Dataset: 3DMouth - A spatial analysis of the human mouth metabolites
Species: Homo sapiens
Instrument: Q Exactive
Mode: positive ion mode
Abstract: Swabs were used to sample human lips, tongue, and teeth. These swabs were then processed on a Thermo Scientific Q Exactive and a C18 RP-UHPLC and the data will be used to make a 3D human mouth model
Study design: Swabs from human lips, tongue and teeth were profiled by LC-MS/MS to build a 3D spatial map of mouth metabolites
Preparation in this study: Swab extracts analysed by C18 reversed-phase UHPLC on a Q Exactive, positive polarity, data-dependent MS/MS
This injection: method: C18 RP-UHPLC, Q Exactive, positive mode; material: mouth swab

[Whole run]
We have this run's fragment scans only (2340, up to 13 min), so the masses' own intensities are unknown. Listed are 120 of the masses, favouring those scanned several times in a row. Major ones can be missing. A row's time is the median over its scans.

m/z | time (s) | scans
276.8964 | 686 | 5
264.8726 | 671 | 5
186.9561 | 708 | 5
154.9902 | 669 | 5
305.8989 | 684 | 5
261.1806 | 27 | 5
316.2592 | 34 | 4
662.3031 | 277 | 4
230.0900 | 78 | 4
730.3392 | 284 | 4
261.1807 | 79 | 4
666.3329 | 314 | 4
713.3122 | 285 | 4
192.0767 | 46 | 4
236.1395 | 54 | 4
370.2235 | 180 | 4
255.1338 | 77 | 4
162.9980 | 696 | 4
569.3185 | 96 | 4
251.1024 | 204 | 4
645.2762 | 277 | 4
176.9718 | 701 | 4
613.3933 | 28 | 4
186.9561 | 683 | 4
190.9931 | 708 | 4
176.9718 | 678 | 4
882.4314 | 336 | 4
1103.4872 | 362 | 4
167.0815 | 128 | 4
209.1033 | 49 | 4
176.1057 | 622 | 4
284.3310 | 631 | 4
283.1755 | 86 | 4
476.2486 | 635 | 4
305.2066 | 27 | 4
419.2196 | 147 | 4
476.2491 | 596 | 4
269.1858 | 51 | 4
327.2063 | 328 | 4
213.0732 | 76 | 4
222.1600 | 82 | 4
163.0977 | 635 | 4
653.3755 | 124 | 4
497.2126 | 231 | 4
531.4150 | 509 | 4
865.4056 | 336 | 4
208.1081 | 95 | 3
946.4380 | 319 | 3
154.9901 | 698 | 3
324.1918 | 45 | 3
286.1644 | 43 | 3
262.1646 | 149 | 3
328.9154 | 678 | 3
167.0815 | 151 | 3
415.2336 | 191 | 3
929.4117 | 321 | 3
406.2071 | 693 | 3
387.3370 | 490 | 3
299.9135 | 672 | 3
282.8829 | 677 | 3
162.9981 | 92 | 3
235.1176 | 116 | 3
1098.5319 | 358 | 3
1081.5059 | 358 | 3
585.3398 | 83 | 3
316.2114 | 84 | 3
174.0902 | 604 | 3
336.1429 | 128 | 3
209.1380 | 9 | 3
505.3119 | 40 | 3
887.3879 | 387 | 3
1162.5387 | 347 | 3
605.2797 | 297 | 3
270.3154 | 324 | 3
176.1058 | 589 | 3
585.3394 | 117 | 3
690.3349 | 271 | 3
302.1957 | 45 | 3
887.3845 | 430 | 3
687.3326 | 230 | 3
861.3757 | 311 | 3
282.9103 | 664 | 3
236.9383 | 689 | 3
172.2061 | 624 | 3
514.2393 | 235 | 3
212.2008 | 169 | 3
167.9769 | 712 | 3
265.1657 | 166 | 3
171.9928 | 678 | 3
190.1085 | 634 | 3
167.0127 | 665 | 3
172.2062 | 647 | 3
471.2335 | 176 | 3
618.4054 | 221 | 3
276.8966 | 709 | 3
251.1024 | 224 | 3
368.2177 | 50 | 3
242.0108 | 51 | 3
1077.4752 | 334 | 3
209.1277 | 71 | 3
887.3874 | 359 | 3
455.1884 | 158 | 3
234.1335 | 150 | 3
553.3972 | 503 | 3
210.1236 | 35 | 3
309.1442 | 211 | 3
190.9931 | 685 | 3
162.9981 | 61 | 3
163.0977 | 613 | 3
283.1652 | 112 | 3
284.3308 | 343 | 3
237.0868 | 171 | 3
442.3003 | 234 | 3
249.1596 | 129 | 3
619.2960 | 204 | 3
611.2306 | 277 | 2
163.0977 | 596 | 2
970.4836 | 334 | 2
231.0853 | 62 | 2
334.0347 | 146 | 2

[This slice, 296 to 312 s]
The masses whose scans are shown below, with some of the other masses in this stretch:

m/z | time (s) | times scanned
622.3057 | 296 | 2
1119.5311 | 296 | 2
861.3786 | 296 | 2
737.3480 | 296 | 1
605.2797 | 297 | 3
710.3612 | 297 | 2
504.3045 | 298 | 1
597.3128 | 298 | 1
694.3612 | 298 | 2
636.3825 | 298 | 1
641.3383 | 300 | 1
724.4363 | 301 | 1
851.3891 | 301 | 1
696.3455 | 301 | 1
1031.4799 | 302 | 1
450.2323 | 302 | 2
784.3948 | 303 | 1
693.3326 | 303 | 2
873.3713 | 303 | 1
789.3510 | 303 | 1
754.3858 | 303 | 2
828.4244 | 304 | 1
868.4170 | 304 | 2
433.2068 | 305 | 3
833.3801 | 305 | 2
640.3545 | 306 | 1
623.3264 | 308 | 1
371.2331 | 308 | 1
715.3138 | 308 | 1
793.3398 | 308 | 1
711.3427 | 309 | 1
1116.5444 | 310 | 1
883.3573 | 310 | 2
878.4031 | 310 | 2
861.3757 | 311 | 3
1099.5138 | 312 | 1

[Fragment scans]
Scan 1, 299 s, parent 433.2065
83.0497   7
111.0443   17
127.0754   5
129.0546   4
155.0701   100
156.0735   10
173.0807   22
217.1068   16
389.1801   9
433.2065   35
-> [M+H]+ of C20H32O10; best candidate, uncertain: 1,4,7,14,17,20-hexaoxacyclohexacosane-8,13,21,26-tetrone, O=C1CCCCC(=O)OCCOCCOC(=O)CCCCC(=O)OCCOCCO1. Confidence 0.67. Class: Carboxylic acids and derivatives.
Peak assignments:
- 83.0497 = C5H7O+
- 111.0443 = C6H7O2+
- 127.0754 = C7H11O2+
- 129.0546 = C6H9O3+
- 217.1068 = C10H17O5+
- 389.1801 = C18H29O9+ (loss of C2H4O)
- 433.2065 = C20H33O10+ precursor
Possible structures for C20H32O10 [M+H]+ (probability):
- 1,4,7,14,17,20-hexaoxacyclohexacosane-8,13,21,26-tetrone, O=C1CCCCC(=O)OCCOCCOC(=O)CCCCC(=O)OCCOCCO1 0.67
- none of these 0.33

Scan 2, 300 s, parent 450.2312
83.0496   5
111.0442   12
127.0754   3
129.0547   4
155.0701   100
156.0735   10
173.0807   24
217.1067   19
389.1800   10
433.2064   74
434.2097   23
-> Likely 1,4,7,14,17,20-hexaoxacyclohexacosane-8,13,21,26-tetrone, O=C1CCCCC(=O)OCCOCCOC(=O)CCCCC(=O)OCCOCCO1 (C20H32O10, [M+NH4]+). Confidence 0.74.
Peak assignments:
- 83.0496 = C5H7O+
- 111.0442 = C6H7O2+
- 129.0547 = C6H9O3+
- 217.1067 = C10H17O5+
- 389.1800 = C18H29O9+ (loss of C2H7NO)
- 433.2064 = C20H33O10+ (loss of NH3)
Possible structures for C20H32O10 [M+NH4]+ (probability):
- 1,4,7,14,17,20-hexaoxacyclohexacosane-8,13,21,26-tetrone, O=C1CCCCC(=O)OCCOCCOC(=O)CCCCC(=O)OCCOCCO1 0.74
- none of these 0.26

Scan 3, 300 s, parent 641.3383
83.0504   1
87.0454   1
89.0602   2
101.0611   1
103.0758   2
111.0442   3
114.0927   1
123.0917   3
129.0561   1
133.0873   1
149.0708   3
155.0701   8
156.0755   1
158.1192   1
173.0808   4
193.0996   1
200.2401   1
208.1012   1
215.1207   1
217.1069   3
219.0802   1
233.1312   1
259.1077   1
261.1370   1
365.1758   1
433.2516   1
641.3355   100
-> Tentative composition C29H53O15+. Confidence 0.63.
Peak assignments:
- 83.0504 = C5H7O+
- 87.0454 = C4H7O2+
- 89.0602 = C4H9O2+
- 101.0611 = C5H9O2+
- 103.0758 = C5H11O2+
- 111.0442 = C6H7O2+
- 129.0561 = C6H9O3+
- 133.0873 = C6H13O3+
- 217.1069 = C10H17O5+
- 219.0802 = C16H11O+
- 641.3355 = C29H53O15+ precursor

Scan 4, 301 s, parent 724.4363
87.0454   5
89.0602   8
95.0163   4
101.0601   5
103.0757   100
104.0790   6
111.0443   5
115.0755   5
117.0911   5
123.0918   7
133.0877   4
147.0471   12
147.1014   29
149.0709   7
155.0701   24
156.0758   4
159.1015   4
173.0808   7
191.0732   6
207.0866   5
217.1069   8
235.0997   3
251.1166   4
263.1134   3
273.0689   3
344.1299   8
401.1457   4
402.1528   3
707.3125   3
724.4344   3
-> Small ions: 123.0918 C7H11N2+, 89.0602 C4H9O2+. Formula: undetermined. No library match.

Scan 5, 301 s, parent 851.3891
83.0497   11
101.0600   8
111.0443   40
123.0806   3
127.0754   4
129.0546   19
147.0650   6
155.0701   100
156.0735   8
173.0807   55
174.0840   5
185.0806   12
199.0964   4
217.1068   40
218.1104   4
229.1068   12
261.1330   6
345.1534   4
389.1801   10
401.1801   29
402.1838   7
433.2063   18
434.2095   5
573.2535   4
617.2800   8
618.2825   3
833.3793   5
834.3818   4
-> Tentative composition C39H63O20+. Confidence 0.69.
Peak assignments:
- 83.0497 = C5H7O+
- 101.0600 = C5H9O2+
- 111.0443 = C6H7O2+
- 127.0754 = C7H11O2+
- 129.0546 = C6H9O3+
- 147.0650 = C6H11O4+
- 185.0806 = C9H13O4+
- 217.1068 = C10H17O5+
- 229.1068 = C11H17O5+
- 261.1330 = C12H21O6+
- 389.1801 = C18H29O9+
- 401.1801 = C19H29O9+
- 433.2063 = C20H33O10+
- 617.2800 = C29H45O14+
- 833.3793 = C39H61O19+ (loss of H2O)

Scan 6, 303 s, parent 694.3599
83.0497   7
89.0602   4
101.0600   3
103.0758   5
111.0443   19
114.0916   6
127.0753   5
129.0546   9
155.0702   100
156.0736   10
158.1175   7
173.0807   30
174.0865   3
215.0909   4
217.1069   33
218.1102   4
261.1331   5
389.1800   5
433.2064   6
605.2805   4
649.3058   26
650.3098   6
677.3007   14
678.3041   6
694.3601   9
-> Neutral losses: C2H7N to 649.3058. Tentative formulas, best first: C39H52NO10+, score 0.11. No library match.

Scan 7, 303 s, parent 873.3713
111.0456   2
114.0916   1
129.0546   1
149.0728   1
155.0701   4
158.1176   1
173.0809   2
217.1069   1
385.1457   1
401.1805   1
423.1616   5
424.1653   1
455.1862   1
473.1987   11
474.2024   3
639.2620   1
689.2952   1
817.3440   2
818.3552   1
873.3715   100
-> Tentative composition C39H62NaO20+. This ion alone may not settle the call. Confidence 0.74.
Peak assignments:
- 111.0456 = C6H7O2+
- 129.0546 = C6H9O3+
- 817.3440 = C36H58NaO19+ (loss of C3H4O)
- 873.3715 = C39H62NaO20+ precursor

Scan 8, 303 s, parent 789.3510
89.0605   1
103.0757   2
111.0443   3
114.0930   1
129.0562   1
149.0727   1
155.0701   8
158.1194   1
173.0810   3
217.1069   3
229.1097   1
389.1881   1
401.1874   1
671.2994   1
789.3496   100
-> Small ions: 158.1194 C8H16NO2+, 114.0930 C6H12NO+, 89.0605 C4H9O2+. Formula: undetermined. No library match.

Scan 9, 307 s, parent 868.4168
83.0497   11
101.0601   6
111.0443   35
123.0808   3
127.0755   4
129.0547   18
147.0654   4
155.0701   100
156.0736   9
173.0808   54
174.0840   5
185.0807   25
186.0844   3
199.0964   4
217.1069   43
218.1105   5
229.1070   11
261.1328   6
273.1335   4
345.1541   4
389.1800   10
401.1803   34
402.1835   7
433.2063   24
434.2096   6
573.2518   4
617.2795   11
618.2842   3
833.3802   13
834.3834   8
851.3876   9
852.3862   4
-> Tentative composition C39H66NO20+. Confidence 0.85.
Peak assignments:
- 83.0497 = C5H7O+
- 101.0601 = C5H9O2+
- 111.0443 = C6H7O2+
- 129.0547 = C6H9O3+
- 147.0654 = C6H11O4+
- 185.0807 = C9H13O4+
- 217.1069 = C10H17O5+
- 229.1070 = C11H17O5+
- 261.1328 = C12H21O6+
- 345.1541 = C16H25O8+
- 389.1800 = C18H29O9+
- 401.1803 = C19H29O9+
- 433.2063 = C20H33O10+
- 617.2795 = C29H45O14+
- 833.3802 = C39H61O19+ (loss of H2O + NH3)
- 834.3834 = C38H60NO19+
- 851.3876 = C39H63O20+ (loss of NH3)
- 852.3862 = C38H62NO20+ (loss of CH4)

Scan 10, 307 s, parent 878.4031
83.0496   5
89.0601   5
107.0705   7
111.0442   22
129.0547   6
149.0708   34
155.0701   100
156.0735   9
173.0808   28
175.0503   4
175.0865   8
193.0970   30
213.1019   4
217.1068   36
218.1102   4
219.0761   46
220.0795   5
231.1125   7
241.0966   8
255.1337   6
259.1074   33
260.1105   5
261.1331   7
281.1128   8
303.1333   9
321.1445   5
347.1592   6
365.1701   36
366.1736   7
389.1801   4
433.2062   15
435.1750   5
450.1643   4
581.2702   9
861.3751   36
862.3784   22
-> Tentative composition C41H60N5O16+. Confidence 0.58.
Peak assignments:
- 83.0496 = C5H7O+
- 89.0601 = C4H9O2+
- 107.0705 = C4H11O3+
- 111.0442 = C6H7O2+
- 129.0547 = C6H9O3+
- 149.0708 = C8H9N2O+
- 175.0503 = C9H7N2O2+
- 193.0970 = C10H13N2O2+
- 217.1068 = C10H17O5+
- 219.0761 = C11H11N2O3+
- 231.1125 = C13H15N2O2+
- 255.1337 = C12H19N2O4+
- 261.1331 = C12H21O6+
- 321.1445 = C16H21N2O5+
- 861.3751 = C41H57N4O16+ (loss of NH3)
- 862.3784 = C40H56N5O16+ (loss of CH4)

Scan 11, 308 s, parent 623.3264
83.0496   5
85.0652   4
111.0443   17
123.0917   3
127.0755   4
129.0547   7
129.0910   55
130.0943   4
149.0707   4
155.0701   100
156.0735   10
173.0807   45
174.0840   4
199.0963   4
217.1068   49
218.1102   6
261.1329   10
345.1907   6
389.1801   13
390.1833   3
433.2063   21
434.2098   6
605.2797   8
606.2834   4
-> Tentative composition C29H51O14+. This ion alone may not settle the call. Confidence 0.57.
Peak assignments:
- 83.0496 = C5H7O+
- 85.0652 = C5H9O+
- 111.0443 = C6H7O2+
- 129.0547 = C6H9O3+
- 129.0910 = C7H13O2+
- 217.1068 = C10H17O5+
- 261.1329 = C12H21O6+
- 345.1907 = C17H29O7+
- 389.1801 = C18H29O9+
- 433.2063 = C20H33O10+

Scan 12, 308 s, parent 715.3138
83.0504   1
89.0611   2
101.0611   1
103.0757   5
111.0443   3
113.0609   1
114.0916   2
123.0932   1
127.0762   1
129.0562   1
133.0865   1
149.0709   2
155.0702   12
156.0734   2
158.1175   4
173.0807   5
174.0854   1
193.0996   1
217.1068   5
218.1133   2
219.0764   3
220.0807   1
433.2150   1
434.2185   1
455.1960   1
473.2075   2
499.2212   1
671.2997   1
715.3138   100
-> C32H52NaO16+; most likely C32H52O16 as [M+Na]+. No structure assigned. This ion alone may not settle the call. Confidence 0.79.
Peak assignments:
- 83.0504 = C5H7O+
- 89.0611 = C4H9O2+
- 101.0611 = C5H9O2+
- 103.0757 = C5H11O2+
- 111.0443 = C6H7O2+
- 113.0609 = C6H9O2+
- 127.0762 = C7H11O2+
- 129.0562 = C6H9O3+
- 133.0865 = C6H13O3+
- 455.1960 = C22H31O10+
- 473.2075 = C22H33O11+
- 499.2212 = C24H35O11+
- 715.3138 = C32H52NaO16+ precursor

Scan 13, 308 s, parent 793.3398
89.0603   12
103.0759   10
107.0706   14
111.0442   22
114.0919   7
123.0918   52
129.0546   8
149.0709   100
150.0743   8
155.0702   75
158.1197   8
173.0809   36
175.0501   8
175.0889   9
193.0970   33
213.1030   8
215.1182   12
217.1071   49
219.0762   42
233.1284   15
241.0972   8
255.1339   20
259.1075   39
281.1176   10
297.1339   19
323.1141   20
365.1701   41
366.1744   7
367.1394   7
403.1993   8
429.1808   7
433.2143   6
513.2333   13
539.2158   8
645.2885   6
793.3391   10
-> Small ions: 123.0918 C7H11N2+, 107.0706 C4H11O3+, 89.0603 C4H9O2+. Formula: undetermined. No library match.

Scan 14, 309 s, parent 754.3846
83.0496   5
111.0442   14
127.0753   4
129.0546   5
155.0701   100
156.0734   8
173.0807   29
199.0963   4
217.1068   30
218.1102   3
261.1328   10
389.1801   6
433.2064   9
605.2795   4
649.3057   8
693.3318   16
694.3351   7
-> C34H60NO17+; most likely C34H56O17 as [M+NH4]+. No structure assigned. Confidence 0.84.
Peak assignments:
- 83.0496 = C5H7O+
- 111.0442 = C6H7O2+
- 129.0546 = C6H9O3+
- 217.1068 = C10H17O5+
- 261.1328 = C12H21O6+
- 389.1801 = C18H29O9+
- 433.2064 = C20H33O10+
- 605.2795 = C28H45O14+
- 649.3057 = C30H49O15+
- 693.3318 = C32H53O16+ (loss of C2H7NO)

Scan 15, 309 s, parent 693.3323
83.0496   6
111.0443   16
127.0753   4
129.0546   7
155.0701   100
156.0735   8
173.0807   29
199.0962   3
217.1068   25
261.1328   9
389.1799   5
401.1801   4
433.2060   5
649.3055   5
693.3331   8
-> C32H53O16+; most likely C32H52O16 as [M+H]+. No structure assigned. Confidence 0.77.
Peak assignments:
- 83.0496 = C5H7O+
- 111.0443 = C6H7O2+
- 127.0753 = C7H11O2+
- 129.0546 = C6H9O3+
- 217.1068 = C10H17O5+
- 261.1328 = C12H21O6+
- 389.1799 = C18H29O9+
- 401.1801 = C19H29O9+
- 433.2060 = C20H33O10+
- 649.3055 = C30H49O15+ (loss of C2H4O)
- 693.3331 = C32H53O16+ precursor

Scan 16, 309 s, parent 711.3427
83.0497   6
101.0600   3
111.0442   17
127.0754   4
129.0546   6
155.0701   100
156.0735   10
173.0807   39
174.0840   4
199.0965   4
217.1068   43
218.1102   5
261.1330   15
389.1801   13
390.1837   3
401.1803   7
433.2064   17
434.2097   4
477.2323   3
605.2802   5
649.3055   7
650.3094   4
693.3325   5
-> Tentative composition C32H55O17+. Confidence 0.55.
Peak assignments:
- 83.0497 = C5H7O+
- 111.0442 = C6H7O2+
- 129.0546 = C6H9O3+
- 217.1068 = C10H17O5+
- 261.1330 = C12H21O6+
- 389.1801 = C18H29O9+
- 401.1803 = C19H29O9+
- 433.2064 = C20H33O10+
- 605.2802 = C28H45O14+
- 649.3055 = C30H49O15+ (loss of C2H6O2)
- 693.3325 = C32H53O16+ (loss of H2O)

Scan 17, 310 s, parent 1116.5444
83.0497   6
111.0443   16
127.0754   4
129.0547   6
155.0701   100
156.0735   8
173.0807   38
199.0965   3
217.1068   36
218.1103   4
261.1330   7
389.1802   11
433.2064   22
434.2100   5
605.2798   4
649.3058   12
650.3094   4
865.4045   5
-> Tentative composition C50H86NO26+. Confidence 0.67.
Peak assignments:
- 83.0497 = C5H7O+
- 111.0443 = C6H7O2+
- 129.0547 = C6H9O3+
- 217.1068 = C10H17O5+
- 261.1330 = C12H21O6+
- 389.1802 = C18H29O9+
- 433.2064 = C20H33O10+
- 649.3058 = C30H49O15+
- 865.4045 = C40H65O20+

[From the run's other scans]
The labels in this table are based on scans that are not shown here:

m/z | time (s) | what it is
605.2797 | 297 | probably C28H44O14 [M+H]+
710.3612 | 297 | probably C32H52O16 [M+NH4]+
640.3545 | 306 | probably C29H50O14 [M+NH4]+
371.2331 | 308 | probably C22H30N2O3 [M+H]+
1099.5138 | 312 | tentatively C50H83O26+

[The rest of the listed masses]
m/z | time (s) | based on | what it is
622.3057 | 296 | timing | probably [M+NH4]+ of the molecule that gives 605.2797 (C28H44O14)
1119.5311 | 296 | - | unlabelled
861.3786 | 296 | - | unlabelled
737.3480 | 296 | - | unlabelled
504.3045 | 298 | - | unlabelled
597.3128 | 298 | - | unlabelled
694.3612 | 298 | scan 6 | unlabelled
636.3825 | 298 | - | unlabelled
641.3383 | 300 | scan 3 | tentatively C29H53O15+
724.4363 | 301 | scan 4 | unlabelled
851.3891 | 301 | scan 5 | tentatively C39H63O20+
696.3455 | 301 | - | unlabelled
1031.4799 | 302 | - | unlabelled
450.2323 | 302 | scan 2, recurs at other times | likely 1,4,7,14,17,20-hexaoxacyclohexacosane-8,13,21,26-tetrone, C20H32O10 [M+NH4]+, usually a lab contaminant (perhaps background, or a peak's tail)
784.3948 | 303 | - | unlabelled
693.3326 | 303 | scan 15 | probably C32H52O16 [M+H]+
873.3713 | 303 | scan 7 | tentatively C39H62NaO20+
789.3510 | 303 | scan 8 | unlabelled
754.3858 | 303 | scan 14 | probably C34H56O17 [M+NH4]+
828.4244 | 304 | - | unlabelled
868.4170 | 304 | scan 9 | tentatively C39H66NO20+
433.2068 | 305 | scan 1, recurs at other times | tentatively 1,4,7,14,17,20-hexaoxacyclohexacosane-8,13,21,26-tetrone, C20H32O10 [M+H]+, usually a lab contaminant (perhaps background, or a peak's tail)
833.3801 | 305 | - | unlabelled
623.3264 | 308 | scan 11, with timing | probably [M+H]+ of the molecule that gives 640.3545 (C29H50O14)
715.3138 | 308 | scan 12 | probably C32H52O16 [M+Na]+
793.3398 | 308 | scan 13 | unlabelled
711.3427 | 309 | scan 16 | tentatively C32H55O17+
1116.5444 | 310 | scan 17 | tentatively C50H86NO26+
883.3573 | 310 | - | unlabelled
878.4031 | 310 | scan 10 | tentatively C41H60N5O16+
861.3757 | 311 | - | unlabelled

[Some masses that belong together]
- At 297 s, 2 masses probably come from one molecule, C28H44O14: 605.2797 [M+H]+ and 622.3057 [M+NH4]+.
- At 306 s, 2 masses probably come from one molecule, C29H50O14: 640.3545 [M+NH4]+ and 623.3264 [M+H]+.